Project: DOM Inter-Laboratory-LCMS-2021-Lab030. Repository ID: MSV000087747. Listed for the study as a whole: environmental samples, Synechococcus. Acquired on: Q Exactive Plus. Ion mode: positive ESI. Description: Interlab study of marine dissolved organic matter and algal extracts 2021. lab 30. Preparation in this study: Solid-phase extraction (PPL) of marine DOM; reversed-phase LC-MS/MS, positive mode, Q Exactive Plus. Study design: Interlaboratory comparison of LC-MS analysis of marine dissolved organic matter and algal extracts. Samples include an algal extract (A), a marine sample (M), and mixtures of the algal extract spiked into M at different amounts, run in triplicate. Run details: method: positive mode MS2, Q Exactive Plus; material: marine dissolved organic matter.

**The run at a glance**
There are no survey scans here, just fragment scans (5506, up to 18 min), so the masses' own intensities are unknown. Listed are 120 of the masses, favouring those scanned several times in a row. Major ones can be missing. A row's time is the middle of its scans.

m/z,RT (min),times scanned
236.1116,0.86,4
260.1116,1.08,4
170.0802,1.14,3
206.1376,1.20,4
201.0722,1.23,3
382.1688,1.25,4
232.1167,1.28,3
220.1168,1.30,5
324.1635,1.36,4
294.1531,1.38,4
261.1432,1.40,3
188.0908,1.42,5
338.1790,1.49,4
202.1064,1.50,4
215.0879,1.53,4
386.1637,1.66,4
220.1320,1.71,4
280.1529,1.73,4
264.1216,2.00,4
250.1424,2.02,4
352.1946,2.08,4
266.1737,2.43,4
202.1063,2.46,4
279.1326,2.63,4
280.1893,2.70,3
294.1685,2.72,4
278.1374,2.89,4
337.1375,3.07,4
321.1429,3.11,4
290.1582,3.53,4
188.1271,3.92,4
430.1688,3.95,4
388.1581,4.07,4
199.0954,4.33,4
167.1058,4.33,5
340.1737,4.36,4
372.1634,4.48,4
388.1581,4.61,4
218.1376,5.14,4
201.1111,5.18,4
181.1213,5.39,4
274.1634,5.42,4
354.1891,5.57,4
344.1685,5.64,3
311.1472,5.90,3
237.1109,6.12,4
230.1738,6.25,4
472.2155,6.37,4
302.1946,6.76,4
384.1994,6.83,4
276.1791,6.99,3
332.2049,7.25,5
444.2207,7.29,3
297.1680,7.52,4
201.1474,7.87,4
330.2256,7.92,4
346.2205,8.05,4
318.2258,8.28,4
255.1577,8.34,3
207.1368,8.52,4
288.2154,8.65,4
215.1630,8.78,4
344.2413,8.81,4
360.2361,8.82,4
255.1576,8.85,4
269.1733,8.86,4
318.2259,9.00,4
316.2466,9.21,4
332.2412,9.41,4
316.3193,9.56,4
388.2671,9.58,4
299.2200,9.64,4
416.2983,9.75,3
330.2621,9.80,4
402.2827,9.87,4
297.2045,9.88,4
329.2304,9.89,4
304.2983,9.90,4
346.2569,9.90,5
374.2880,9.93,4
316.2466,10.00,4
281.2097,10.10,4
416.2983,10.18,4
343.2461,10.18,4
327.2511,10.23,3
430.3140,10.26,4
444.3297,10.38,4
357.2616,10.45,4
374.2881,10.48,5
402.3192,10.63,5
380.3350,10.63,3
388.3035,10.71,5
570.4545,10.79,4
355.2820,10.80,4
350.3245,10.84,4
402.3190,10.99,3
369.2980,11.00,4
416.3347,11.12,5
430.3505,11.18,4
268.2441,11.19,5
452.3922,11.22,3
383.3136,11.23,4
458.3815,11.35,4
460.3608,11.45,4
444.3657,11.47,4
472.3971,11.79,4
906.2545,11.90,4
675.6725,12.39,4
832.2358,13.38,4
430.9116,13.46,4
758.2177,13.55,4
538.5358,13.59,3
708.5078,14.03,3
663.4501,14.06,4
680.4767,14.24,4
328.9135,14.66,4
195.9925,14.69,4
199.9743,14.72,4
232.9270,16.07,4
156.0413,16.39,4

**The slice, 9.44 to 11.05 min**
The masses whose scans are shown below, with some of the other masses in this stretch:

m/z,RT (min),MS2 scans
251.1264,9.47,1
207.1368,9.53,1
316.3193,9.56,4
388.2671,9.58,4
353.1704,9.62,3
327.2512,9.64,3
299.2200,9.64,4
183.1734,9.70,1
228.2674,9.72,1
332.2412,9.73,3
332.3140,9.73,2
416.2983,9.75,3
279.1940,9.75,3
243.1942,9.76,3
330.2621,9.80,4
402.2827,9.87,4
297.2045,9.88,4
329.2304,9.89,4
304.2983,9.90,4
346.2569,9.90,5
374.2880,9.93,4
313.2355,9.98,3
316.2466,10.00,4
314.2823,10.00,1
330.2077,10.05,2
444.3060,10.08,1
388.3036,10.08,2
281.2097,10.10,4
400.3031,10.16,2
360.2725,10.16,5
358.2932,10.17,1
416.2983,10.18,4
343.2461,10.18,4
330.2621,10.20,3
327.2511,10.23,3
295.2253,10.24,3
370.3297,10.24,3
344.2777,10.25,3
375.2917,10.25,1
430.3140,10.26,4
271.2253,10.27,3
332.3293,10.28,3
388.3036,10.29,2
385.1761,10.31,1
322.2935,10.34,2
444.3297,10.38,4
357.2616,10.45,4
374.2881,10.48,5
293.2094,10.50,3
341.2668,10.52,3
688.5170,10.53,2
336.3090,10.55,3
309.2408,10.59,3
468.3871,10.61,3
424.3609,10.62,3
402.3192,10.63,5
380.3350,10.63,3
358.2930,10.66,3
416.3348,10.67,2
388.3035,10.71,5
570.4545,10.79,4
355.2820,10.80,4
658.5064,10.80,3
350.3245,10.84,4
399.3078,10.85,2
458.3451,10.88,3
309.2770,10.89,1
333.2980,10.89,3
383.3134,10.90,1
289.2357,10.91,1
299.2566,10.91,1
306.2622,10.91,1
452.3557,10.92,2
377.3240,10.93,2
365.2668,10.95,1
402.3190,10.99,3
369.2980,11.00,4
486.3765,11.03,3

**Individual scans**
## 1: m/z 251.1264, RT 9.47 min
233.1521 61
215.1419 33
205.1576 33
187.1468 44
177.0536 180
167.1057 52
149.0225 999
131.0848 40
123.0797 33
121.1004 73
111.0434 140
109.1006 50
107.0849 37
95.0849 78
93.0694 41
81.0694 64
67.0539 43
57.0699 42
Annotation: C14H19O4+; most likely C14H18O4 as [M+H]+. No structure assigned. Class: Benzene and substituted derivatives.
Peak assignments:
  57.0699 C4H9+
  67.0539 C5H7+
  81.0694 C6H9+
  93.0694 C7H9+
  95.0849 C7H11+
  109.1006 C8H13+
  111.0434 C6H7O2+
  121.1004 C9H13+
  131.0848 C10H11+
  149.0225 C8H5O3+
  167.1057 C10H15O2+ (loss of C4H4O2)
  177.0536 C10H9O3+ (loss of C4H10O)

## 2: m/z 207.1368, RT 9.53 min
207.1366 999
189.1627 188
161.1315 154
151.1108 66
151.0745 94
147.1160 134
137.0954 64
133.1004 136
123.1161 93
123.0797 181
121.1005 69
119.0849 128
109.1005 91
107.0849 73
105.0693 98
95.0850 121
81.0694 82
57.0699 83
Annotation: Composition C13H19O2+; not identified further.
Peak assignments:
  57.0699 C4H9+
  81.0694 C6H9+
  95.0850 C7H11+
  105.0693 C8H9+
  107.0849 C8H11+
  109.1005 C8H13+ (loss of C5H6O2)
  119.0849 C9H11+ (loss of C4H8O2)
  121.1005 C9H13+ (loss of C4H6O2)
  123.0797 C8H11O+ (loss of C5H8O)
  123.1161 C9H15+ (loss of C4H4O2)
  133.1004 C10H13+ (loss of C3H6O2)
  137.0954 C9H13O+ (loss of C4H6O)
  147.1160 C11H15+ (loss of C2H4O2)
  151.0745 C9H11O2+ (loss of C4H8)
  151.1108 C10H15O+ (loss of C3H4O)
  161.1315 C12H17+ (loss of CH2O2)
  207.1366 C13H19O2+ precursor

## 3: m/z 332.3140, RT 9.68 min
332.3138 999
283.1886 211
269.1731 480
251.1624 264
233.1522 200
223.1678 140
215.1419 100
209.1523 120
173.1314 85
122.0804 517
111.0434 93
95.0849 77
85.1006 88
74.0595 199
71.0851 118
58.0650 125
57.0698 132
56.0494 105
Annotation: By mass alone: 122.0804 C4H12NO3+, 111.0434 C6H7O2+, 95.0849 C7H11+, 85.1006 C6H13+, 74.0595 C3H8NO+, 71.0851 C5H11+, 58.0650 C3H8N+, 57.0698 C4H9+, 56.0494 C3H6N+.

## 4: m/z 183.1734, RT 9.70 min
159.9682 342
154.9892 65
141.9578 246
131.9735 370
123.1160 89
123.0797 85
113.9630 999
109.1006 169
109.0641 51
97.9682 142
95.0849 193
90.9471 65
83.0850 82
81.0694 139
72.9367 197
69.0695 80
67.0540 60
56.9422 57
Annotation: C12H23O+; most likely C12H22O as [M+H]+. No structure assigned. Some main peaks are unassigned, so the spectrum may be mixed.

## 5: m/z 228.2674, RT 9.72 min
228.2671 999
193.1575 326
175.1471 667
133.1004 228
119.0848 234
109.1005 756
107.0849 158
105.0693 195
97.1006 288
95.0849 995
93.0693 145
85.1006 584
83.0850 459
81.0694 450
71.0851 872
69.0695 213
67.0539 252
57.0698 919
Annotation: Composition C15H34N+; not identified further.

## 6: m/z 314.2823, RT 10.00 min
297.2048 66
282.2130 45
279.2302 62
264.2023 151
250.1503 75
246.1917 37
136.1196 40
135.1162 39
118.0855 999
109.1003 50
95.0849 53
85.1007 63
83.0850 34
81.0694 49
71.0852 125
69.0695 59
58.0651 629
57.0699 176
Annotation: By mass alone: 109.1003 C8H13+, 95.0849 C7H11+, 85.1007 C6H13+, 71.0852 C5H11+, 69.0695 C5H9+, 58.0651 C3H8N+, 57.0699 C4H9+.

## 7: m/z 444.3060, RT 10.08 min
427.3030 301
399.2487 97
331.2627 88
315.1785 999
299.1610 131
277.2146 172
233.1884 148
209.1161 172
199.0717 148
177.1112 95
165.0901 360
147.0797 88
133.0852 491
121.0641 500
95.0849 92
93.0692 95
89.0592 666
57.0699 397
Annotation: By mass alone: 165.0901 C10H13O2+, 133.0852 C6H13O3+, 121.0641 C8H9O+, 95.0849 C7H11+, 93.0692 C7H9+, 89.0592 C4H9O2+, 57.0699 C4H9+.

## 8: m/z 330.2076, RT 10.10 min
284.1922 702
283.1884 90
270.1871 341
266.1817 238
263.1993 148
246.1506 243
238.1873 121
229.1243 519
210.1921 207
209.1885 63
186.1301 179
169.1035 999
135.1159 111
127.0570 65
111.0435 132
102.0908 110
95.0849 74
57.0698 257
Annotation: C17H32NO3S+; most likely C17H31NO3S as [M+H]+. No structure assigned. Class: Carboxylic acids and derivatives. A better scan would help confirm this.
Peak assignments:
  57.0698 C4H9+
  95.0849 C7H11+
  102.0908 C5H12NO+
  111.0435 C6H7O2+
  127.0570 C7H11S+
  135.1159 C10H15+
  169.1035 C10H17S+
  186.1301 C10H20NS+
  209.1885 C14H25O+
  229.1243 C12H21O2S+
  246.1506 C12H24NO2S+ (loss of C5H8O)
  263.1993 C17H27O2+
  270.1871 C15H28NOS+ (loss of C2H4O2)

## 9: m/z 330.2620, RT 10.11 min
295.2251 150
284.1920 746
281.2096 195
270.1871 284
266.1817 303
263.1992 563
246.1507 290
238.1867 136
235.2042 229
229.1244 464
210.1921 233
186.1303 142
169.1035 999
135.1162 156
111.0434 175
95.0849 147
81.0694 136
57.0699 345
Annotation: C18H36NO4+; most likely C18H32O4 as [M+NH4]+. No structure assigned. Some main peaks are unassigned, so the spectrum may be mixed.

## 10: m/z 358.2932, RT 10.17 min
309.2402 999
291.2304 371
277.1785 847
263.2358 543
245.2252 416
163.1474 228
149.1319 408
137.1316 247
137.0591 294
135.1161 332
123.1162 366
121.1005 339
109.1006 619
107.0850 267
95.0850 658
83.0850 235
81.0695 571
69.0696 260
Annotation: C20H40NO4+; most likely C20H36O4 as [M+NH4]+. No structure assigned.
Peak assignments:
  69.0696 C5H9+
  81.0695 C6H9+
  83.0850 C6H11+
  95.0850 C7H11+
  107.0850 C8H11+
  109.1006 C8H13+
  121.1005 C9H13+
  123.1162 C9H15+
  135.1161 C10H15+
  137.0591 C8H9O2+
  137.1316 C10H17+
  149.1319 C11H17+
  163.1474 C12H19+
  245.2252 C18H29+
  263.2358 C18H31O+
  291.2304 C19H31O2+
  309.2402 C19H33O3+

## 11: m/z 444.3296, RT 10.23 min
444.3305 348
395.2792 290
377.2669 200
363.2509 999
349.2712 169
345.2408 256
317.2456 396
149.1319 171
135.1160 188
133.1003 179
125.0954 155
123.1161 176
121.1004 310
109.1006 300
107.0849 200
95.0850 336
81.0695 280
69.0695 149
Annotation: C24H46NO6+; most likely C24H42O6 as [M+NH4]+. No structure assigned.
Peak assignments:
  69.0695 C5H9+
  81.0695 C6H9+
  95.0850 C7H11+
  107.0849 C8H11+
  109.1006 C8H13+
  121.1004 C9H13+
  123.1161 C9H15+
  125.0954 C8H13O+
  133.1003 C10H13+
  135.1160 C10H15+
  149.1319 C11H17+
  317.2456 C21H33O2+
  345.2408 C22H33O3+
  349.2712 C22H37O3+
  363.2509 C22H35O4+
  377.2669 C23H37O4+
  444.3305 C24H46NO6+ precursor

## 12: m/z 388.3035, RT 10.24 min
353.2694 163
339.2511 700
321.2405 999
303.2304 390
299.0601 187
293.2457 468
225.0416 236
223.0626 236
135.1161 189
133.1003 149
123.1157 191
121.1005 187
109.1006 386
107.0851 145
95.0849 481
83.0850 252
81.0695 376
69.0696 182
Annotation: C21H42NO5+; most likely C21H38O5 as [M+NH4]+. No structure assigned.
Peak assignments:
  69.0696 C5H9+
  81.0695 C6H9+
  83.0850 C6H11+
  95.0849 C7H11+
  107.0851 C8H11+
  109.1006 C8H13+
  121.1005 C9H13+
  123.1157 C9H15+
  133.1003 C10H13+
  135.1161 C10H15+
  293.2457 C19H33O2+
  303.2304 C20H31O2+
  321.2405 C20H33O3+
  339.2511 C20H35O4+

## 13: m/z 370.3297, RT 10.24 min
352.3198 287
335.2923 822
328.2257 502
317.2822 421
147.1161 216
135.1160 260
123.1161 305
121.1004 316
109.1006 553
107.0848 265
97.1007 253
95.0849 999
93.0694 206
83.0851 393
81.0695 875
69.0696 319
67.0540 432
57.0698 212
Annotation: C22H44NO3+; most likely C22H43NO3 as [M+H]+. No structure assigned.
Peak assignments:
  57.0698 C4H9+
  67.0540 C5H7+
  69.0696 C5H9+
  81.0695 C6H9+
  83.0851 C6H11+
  93.0694 C7H9+
  95.0849 C7H11+
  97.1007 C7H13+
  107.0848 C8H11+
  109.1006 C8H13+
  121.1004 C9H13+
  123.1161 C9H15+
  135.1160 C10H15+
  147.1161 C11H15+
  317.2822 C22H37O+ (loss of 2 H2O + NH3)
  335.2923 C22H39O2+ (loss of H2O + NH3)
  352.3198 C22H42NO2+ (loss of H2O)

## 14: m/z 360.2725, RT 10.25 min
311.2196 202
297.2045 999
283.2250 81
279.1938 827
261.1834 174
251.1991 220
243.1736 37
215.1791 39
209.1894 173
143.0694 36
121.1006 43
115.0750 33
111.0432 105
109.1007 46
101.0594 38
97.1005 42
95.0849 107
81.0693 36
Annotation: Composition C19H38NO5+; not identified further.
Peak assignments:
  95.0849 C7H11+
  97.1005 C7H13+
  109.1007 C8H13+
  111.0432 C6H7O2+
  121.1006 C9H13+
  209.1894 C14H25O+
  251.1991 C16H27O2+
  261.1834 C17H25O2+
  279.1938 C17H27O3+
  283.2250 C17H31O3+ (loss of C2H7NO2)
  297.2045 C17H29O4+
  311.2196 C18H31O4+

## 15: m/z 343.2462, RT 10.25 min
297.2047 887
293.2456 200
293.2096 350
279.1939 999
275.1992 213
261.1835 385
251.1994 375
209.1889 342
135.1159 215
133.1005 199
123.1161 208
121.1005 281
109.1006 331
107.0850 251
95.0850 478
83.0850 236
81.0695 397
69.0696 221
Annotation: C19H35O5+; most likely C19H34O5 as [M+H]+. No structure assigned.
Peak assignments:
  69.0696 C5H9+
  81.0695 C6H9+
  83.0850 C6H11+
  95.0850 C7H11+
  107.0850 C8H11+
  109.1006 C8H13+
  121.1005 C9H13+
  123.1161 C9H15+
  133.1005 C10H13+
  135.1159 C10H15+
  209.1889 C14H25O+
  251.1994 C16H27O2+ (loss of C3H8O3)
  261.1835 C17H25O2+
  275.1992 C18H27O2+
  279.1939 C17H27O3+
  293.2096 C18H29O3+
  297.2047 C17H29O4+ (loss of C2H6O)

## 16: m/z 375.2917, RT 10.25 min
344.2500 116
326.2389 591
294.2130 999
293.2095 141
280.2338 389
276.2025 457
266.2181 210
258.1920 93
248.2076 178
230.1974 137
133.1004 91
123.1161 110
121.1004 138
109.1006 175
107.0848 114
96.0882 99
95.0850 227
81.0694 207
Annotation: Composition C20H40NO5+; not identified further. What was isolated is the M+1 isotope of that ion.

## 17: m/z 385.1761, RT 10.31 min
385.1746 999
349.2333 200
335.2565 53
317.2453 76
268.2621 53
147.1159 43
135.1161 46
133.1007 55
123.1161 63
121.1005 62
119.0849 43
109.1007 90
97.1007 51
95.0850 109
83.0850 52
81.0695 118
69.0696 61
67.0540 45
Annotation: By mass alone: 147.1159 C11H15+, 135.1161 C10H15+, 133.1007 C10H13+, 123.1161 C9H15+, 121.1005 C9H13+, 119.0849 C9H11+, 109.1007 C8H13+, 97.1007 C7H13+, 95.0850 C7H11+, 83.0850 C6H11+, 81.0695 C6H9+, 69.0696 C5H9+, 67.0540 C5H7+.

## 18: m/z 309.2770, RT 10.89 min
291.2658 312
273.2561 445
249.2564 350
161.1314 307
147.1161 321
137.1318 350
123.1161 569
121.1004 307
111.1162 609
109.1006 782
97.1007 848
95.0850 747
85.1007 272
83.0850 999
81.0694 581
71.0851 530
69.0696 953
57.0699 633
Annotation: Level 3: related to FA 18:2, with +C2H4 (+28.0313 Da). Formula C20H36O2, [M+H]+. Suggests C2H4 more (chain two carbons longer, or two methyls). The formula is firmer than the structure.
Peak assignments:
  57.0699 C4H9+
  69.0696 C5H9+
  71.0851 C5H11+
  81.0694 C6H9+
  83.0850 C6H11+
  85.1007 C6H13+
  95.0850 C7H11+
  97.1007 C7H13+
  109.1006 C8H13+
  111.1162 C8H15+
  121.1004 C9H13+
  123.1161 C9H15+
  137.1318 C10H17+
  147.1161 C11H15+
  161.1314 C12H17+
  249.2564 C18H33+ (loss of C2H4O2)
  273.2561 C20H33+ (loss of 2 H2O)
  291.2658 C20H35O+ (loss of H2O)

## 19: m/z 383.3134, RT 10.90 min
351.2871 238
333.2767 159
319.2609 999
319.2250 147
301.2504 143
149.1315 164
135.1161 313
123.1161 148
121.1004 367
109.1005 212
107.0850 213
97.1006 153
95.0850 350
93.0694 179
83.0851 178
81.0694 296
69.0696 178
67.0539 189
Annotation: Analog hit: FA 18:1;O methyl ester | [M+H-H2O]+ | delta +88.0524 | +C4H8O2. That gives C23H43O4+. The scaffold is a hypothesis.
Peak assignments:
  67.0539 C5H7+
  69.0696 C5H9+
  81.0694 C6H9+
  83.0851 C6H11+
  93.0694 C7H9+
  95.0850 C7H11+
  97.1006 C7H13+
  107.0850 C8H11+
  109.1005 C8H13+
  121.1004 C9H13+
  123.1161 C9H15+
  135.1161 C10H15+
  149.1315 C11H17+
  333.2767 C22H37O2+
  351.2871 C22H39O3+ (loss of CH4O)

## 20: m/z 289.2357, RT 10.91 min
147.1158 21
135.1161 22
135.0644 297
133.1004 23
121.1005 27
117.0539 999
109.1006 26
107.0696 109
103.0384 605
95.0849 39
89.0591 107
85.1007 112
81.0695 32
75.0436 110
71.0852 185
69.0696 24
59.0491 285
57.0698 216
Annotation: C16H33O4+; most likely C16H32O4 as [M+H]+. No structure assigned.
Peak assignments:
  57.0698 C4H9+
  59.0491 C3H7O+
  71.0852 C5H11+
  75.0436 C3H7O2+
  85.1007 C6H13+
  103.0384 C4H7O3+
  107.0696 C4H11O3+
  117.0539 C5H9O3+
  135.0644 C5H11O4+

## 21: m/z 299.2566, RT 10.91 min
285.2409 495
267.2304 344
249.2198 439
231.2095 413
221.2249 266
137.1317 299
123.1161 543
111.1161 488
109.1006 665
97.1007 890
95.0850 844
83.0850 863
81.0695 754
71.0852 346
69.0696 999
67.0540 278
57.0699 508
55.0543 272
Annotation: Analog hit: Methyl 12-hydroxyoctadecanoate | CCCCCCC(O)CCCCCCCCCCC(=O)OC | [M+H]+ | delta -16.0313 | -CH4. Formula C18H34O3, [M+H]+. The link is tentative.
Peak assignments:
  55.0543 C4H7+
  57.0699 C4H9+
  67.0540 C5H7+
  69.0696 C5H9+
  71.0852 C5H11+
  81.0695 C6H9+
  83.0850 C6H11+
  95.0850 C7H11+
  97.1007 C7H13+
  109.1006 C8H13+
  111.1161 C8H15+
  123.1161 C9H15+
  137.1317 C10H17+
  231.2095 C17H27+
  249.2198 C17H29O+

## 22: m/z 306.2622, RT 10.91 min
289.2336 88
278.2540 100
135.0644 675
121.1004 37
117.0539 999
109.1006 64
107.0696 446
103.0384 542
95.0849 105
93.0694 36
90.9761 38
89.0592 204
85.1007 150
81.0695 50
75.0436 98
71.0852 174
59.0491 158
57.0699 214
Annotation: Appears at about the same time as scan 20, and together they fit one molecule, C16H32O4, as [M+H]+ there and [M+NH4]+ here. The ion is then C16H36NO4+.
Peak assignments:
  57.0699 C4H9+
  59.0491 C3H7O+
  71.0852 C5H11+
  75.0436 C3H7O2+
  81.0695 C6H9+
  85.1007 C6H13+
  95.0849 C7H11+
  103.0384 C4H7O3+
  107.0696 C4H11O3+
  109.1006 C8H13+
  117.0539 C5H9O3+
  135.0644 C5H11O4+

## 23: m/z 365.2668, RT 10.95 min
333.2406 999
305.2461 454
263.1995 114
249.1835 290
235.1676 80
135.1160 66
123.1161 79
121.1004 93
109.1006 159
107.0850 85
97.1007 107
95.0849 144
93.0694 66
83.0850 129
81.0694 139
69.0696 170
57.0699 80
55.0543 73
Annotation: Composition C22H37O4+; not identified further.
Peak assignments:
  55.0543 C4H7+
  57.0699 C4H9+
  69.0696 C5H9+
  81.0694 C6H9+
  83.0850 C6H11+
  93.0694 C7H9+
  95.0849 C7H11+
  97.1007 C7H13+
  107.0850 C8H11+
  109.1006 C8H13+
  121.1004 C9H13+
  123.1161 C9H15+
  135.1160 C10H15+
  235.1676 C15H23O2+
  249.1835 C16H25O2+
  263.1995 C17H27O2+
  305.2461 C20H33O2+ (loss of C2H4O2)
  333.2406 C21H33O3+ (loss of CH4O)

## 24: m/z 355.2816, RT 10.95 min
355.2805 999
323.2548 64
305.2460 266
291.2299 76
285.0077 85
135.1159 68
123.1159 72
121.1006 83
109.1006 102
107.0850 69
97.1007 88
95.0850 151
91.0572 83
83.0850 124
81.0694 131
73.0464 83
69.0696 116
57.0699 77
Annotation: C21H39O4+; most likely C21H38O4 as [M+H]+. No structure assigned.
Peak assignments:
  57.0699 C4H9+
  69.0696 C5H9+
  81.0694 C6H9+
  83.0850 C6H11+
  95.0850 C7H11+
  97.1007 C7H13+
  107.0850 C8H11+
  109.1006 C8H13+
  121.1006 C9H13+
  123.1159 C9H15+
  135.1159 C10H15+
  291.2299 C19H31O2+
  305.2460 C20H33O2+
  355.2805 C21H39O4+ precursor

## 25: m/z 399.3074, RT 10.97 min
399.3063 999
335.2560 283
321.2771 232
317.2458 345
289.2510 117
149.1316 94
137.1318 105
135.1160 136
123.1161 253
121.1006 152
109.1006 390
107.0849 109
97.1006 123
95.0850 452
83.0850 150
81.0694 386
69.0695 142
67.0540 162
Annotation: C23H43O5+; most likely C23H42O5 as [M+H]+. No structure assigned.
Peak assignments:
  67.0540 C5H7+
  69.0695 C5H9+
  81.0694 C6H9+
  83.0850 C6H11+
  95.0850 C7H11+
  97.1006 C7H13+
  107.0849 C8H11+
  109.1006 C8H13+
  121.1006 C9H13+
  123.1161 C9H15+
  135.1160 C10H15+
  137.1318 C10H17+
  149.1316 C11H17+
  289.2510 C20H33O+
  317.2458 C21H33O2+
  321.2771 C21H37O2+ (loss of C2H6O3)
  335.2560 C21H35O3+
  399.3063 C23H43O5+ precursor

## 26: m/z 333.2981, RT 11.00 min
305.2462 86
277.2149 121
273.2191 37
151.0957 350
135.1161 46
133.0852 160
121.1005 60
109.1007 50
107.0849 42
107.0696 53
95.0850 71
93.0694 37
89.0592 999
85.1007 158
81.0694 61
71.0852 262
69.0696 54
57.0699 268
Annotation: Tentatively 2-[2-(2-tridecoxyethoxy)ethoxy]ethanol, CCCCCCCCCCCCCOCCOCCOCCO or a related isomer (C19H40O4, [M+H]+). Class: Organooxygen compounds.
Peak assignments:
  57.0699 C4H9+
  69.0696 C5H9+
  71.0852 C5H11+
  81.0694 C6H9+
  85.1007 C6H13+
  95.0850 C7H11+
  107.0696 C4H11O3+
  107.0849 C8H11+
  109.1007 C8H13+
  121.1005 C9H13+
  135.1161 C10H15+
  151.0957 C6H15O4+

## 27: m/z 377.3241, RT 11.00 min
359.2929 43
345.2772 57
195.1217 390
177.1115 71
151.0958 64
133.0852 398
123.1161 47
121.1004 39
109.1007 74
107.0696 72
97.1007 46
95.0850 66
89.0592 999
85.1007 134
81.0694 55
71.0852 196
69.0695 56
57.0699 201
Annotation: Tentatively 2-[2-[2-(2-tridecoxyethoxy)ethoxy]ethoxy]ethanol, CCCCCCCCCCCCCOCCOCCOCCOCCO or a related isomer (C21H44O5, [M+H]+). Class: Organooxygen compounds.
Peak assignments:
  57.0699 C4H9+
  69.0695 C5H9+
  71.0852 C5H11+
  81.0694 C6H9+
  85.1007 C6H13+
  95.0850 C7H11+
  97.1007 C7H13+
  107.0696 C4H11O3+
  109.1007 C8H13+
  123.1161 C9H15+
  151.0958 C6H15O4+
  195.1217 C8H19O5+

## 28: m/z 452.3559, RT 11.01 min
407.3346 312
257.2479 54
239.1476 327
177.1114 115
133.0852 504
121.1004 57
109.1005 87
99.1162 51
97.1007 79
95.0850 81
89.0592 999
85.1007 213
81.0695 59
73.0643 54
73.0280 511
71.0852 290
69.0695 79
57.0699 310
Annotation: C23H50NO7+; most likely C23H46O7 as [M+NH4]+. No structure assigned. Class: Carboxylic acids and derivatives.
Peak assignments:
  57.0699 C4H9+
  69.0695 C5H9+
  71.0852 C5H11+
  73.0280 C3H5O2+
  73.0643 C4H9O+
  81.0695 C6H9+
  85.1007 C6H13+
  89.0592 C4H9O2+
  95.0850 C7H11+
  97.1007 C7H13+
  99.1162 C7H15+
  109.1005 C8H13+
  121.1004 C9H13+
  133.0852 C6H13O3+
  177.1114 C8H17O4+
  239.1476 C10H23O6+
  407.3346 C22H47O6+ (loss of CH3NO)
Possible structures for C23H46O7 [M+NH4]+ (probability):
  CCCCCCCCCCCCOCCOCCOCCOCCOCCOC=O (in silico) (0.09)
  C=CCCCCCCCCCOCCOCCOCCOCCOCCOCCO (0.07)
  none of these (0.84)

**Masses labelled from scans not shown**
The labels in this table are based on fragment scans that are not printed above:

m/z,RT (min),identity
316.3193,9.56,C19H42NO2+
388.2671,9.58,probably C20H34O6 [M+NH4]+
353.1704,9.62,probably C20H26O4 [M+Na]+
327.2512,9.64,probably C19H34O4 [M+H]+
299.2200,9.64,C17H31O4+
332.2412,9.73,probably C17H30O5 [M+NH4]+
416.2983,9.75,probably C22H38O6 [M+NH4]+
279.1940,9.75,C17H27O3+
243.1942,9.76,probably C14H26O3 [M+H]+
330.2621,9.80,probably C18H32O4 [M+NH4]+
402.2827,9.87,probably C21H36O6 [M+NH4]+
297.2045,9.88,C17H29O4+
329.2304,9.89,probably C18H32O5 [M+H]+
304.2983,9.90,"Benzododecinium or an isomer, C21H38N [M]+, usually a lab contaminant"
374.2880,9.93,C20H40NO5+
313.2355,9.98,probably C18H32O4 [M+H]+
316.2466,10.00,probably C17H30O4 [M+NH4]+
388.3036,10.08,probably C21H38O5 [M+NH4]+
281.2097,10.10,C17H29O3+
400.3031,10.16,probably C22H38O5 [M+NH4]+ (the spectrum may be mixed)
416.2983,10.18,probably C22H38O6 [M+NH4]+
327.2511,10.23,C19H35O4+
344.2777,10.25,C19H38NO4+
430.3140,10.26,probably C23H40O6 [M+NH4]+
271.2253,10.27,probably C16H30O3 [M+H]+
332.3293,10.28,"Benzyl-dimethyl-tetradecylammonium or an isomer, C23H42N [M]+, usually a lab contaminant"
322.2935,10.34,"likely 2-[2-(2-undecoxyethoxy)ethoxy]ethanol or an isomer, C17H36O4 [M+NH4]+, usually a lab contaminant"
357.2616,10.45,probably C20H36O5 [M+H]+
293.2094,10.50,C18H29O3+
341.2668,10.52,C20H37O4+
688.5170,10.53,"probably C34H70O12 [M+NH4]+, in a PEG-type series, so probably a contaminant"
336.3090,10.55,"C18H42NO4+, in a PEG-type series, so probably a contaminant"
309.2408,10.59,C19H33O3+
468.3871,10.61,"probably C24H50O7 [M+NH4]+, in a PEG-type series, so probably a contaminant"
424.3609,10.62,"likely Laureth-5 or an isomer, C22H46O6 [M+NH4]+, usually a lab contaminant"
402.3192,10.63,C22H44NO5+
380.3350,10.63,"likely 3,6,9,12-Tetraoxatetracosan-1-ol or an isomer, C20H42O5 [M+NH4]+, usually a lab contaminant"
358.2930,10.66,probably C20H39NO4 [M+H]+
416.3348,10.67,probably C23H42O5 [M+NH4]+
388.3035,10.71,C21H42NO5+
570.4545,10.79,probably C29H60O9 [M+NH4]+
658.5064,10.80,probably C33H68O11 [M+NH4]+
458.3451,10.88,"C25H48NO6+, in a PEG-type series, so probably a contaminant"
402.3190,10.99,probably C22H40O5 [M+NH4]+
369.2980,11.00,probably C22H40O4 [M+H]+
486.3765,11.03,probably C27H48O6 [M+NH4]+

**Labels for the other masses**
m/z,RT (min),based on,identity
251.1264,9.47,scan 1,probably C14H18O4 [M+H]+
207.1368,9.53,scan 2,C13H19O2+
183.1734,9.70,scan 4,probably C12H22O [M+H]+ (the spectrum may be mixed)
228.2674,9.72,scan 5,probably C15H34N+
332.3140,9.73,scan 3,unlabelled
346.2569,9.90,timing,probably [M+NH4]+ of the molecule that gives 329.2304 (C18H32O5)
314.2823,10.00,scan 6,unlabelled
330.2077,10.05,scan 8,probably C17H31NO3S [M+H]+
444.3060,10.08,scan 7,unlabelled
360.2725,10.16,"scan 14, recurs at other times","C19H38NO5+ (perhaps background, or a peak's tail)"
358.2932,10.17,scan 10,probably C20H36O4 [M+NH4]+
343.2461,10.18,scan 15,probably C19H34O5 [M+H]+
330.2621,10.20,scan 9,probably C18H32O4 [M+NH4]+ (the spectrum may be mixed)
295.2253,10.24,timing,probably [M+H-H2O]+ of the molecule that gives 330.2621 (C18H32O4)
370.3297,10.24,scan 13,probably C22H43NO3 [M+H]+
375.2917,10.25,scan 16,perhaps an isotope peak of C20H40NO5+
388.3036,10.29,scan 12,probably C21H38O5 [M+NH4]+
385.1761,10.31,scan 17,unlabelled
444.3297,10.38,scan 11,probably C24H42O6 [M+NH4]+
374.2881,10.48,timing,probably [M+NH4]+ of the molecule that gives 357.2616 (C20H36O5)
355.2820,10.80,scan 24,probably C21H38O4 [M+H]+
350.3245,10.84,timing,"probably [M+NH4]+ of the molecule that gives 333.2980 (tentatively 2-[2-(2-tridecoxyethoxy)ethoxy]ethanol or an isomer), usually a lab contaminant"
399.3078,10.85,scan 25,probably C23H42O5 [M+H]+
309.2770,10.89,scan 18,probably C20H36O2 [M+H]+
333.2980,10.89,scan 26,"tentatively 2-[2-(2-tridecoxyethoxy)ethoxy]ethanol or an isomer, C19H40O4 [M+H]+, usually a lab contaminant"
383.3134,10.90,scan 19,C23H43O4+
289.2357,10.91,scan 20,probably C16H32O4 [M+H]+
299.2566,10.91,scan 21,probably C18H34O3 [M+H]+
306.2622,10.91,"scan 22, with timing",probably [M+NH4]+ of the molecule that gives 289.2357 (C16H32O4)
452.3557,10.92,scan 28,probably C23H46O7 [M+NH4]+
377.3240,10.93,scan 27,"tentatively 2-[2-[2-(2-tridecoxyethoxy)ethoxy]ethoxy]ethanol or an isomer, C21H44O5 [M+H]+, usually a lab contaminant"
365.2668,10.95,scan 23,C22H37O4+

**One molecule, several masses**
- At 9.89 min, 2 masses probably come from one molecule, C18H32O5: 329.2304 [M+H]+ and 346.2569 [M+NH4]+.
- At 10.20 min, 2 masses probably come from one molecule, C18H32O4: 330.2621 [M+NH4]+ and 295.2253 [M+H-H2O]+.
- At 10.45 min, 2 masses probably come from one molecule, C20H36O5: 357.2616 [M+H]+ and 374.2881 [M+NH4]+.
- At 10.89 min, 2 masses probably come from one molecule, tentatively 2-[2-(2-tridecoxyethoxy)ethoxy]ethanol or an isomer (C19H40O4), usually a lab contaminant: 333.2980 [M+H]+ and 350.3245 [M+NH4]+.
- At 10.91 min, 2 masses probably come from one molecule, C16H32O4: 289.2357 [M+H]+ and 306.2622 [M+NH4]+.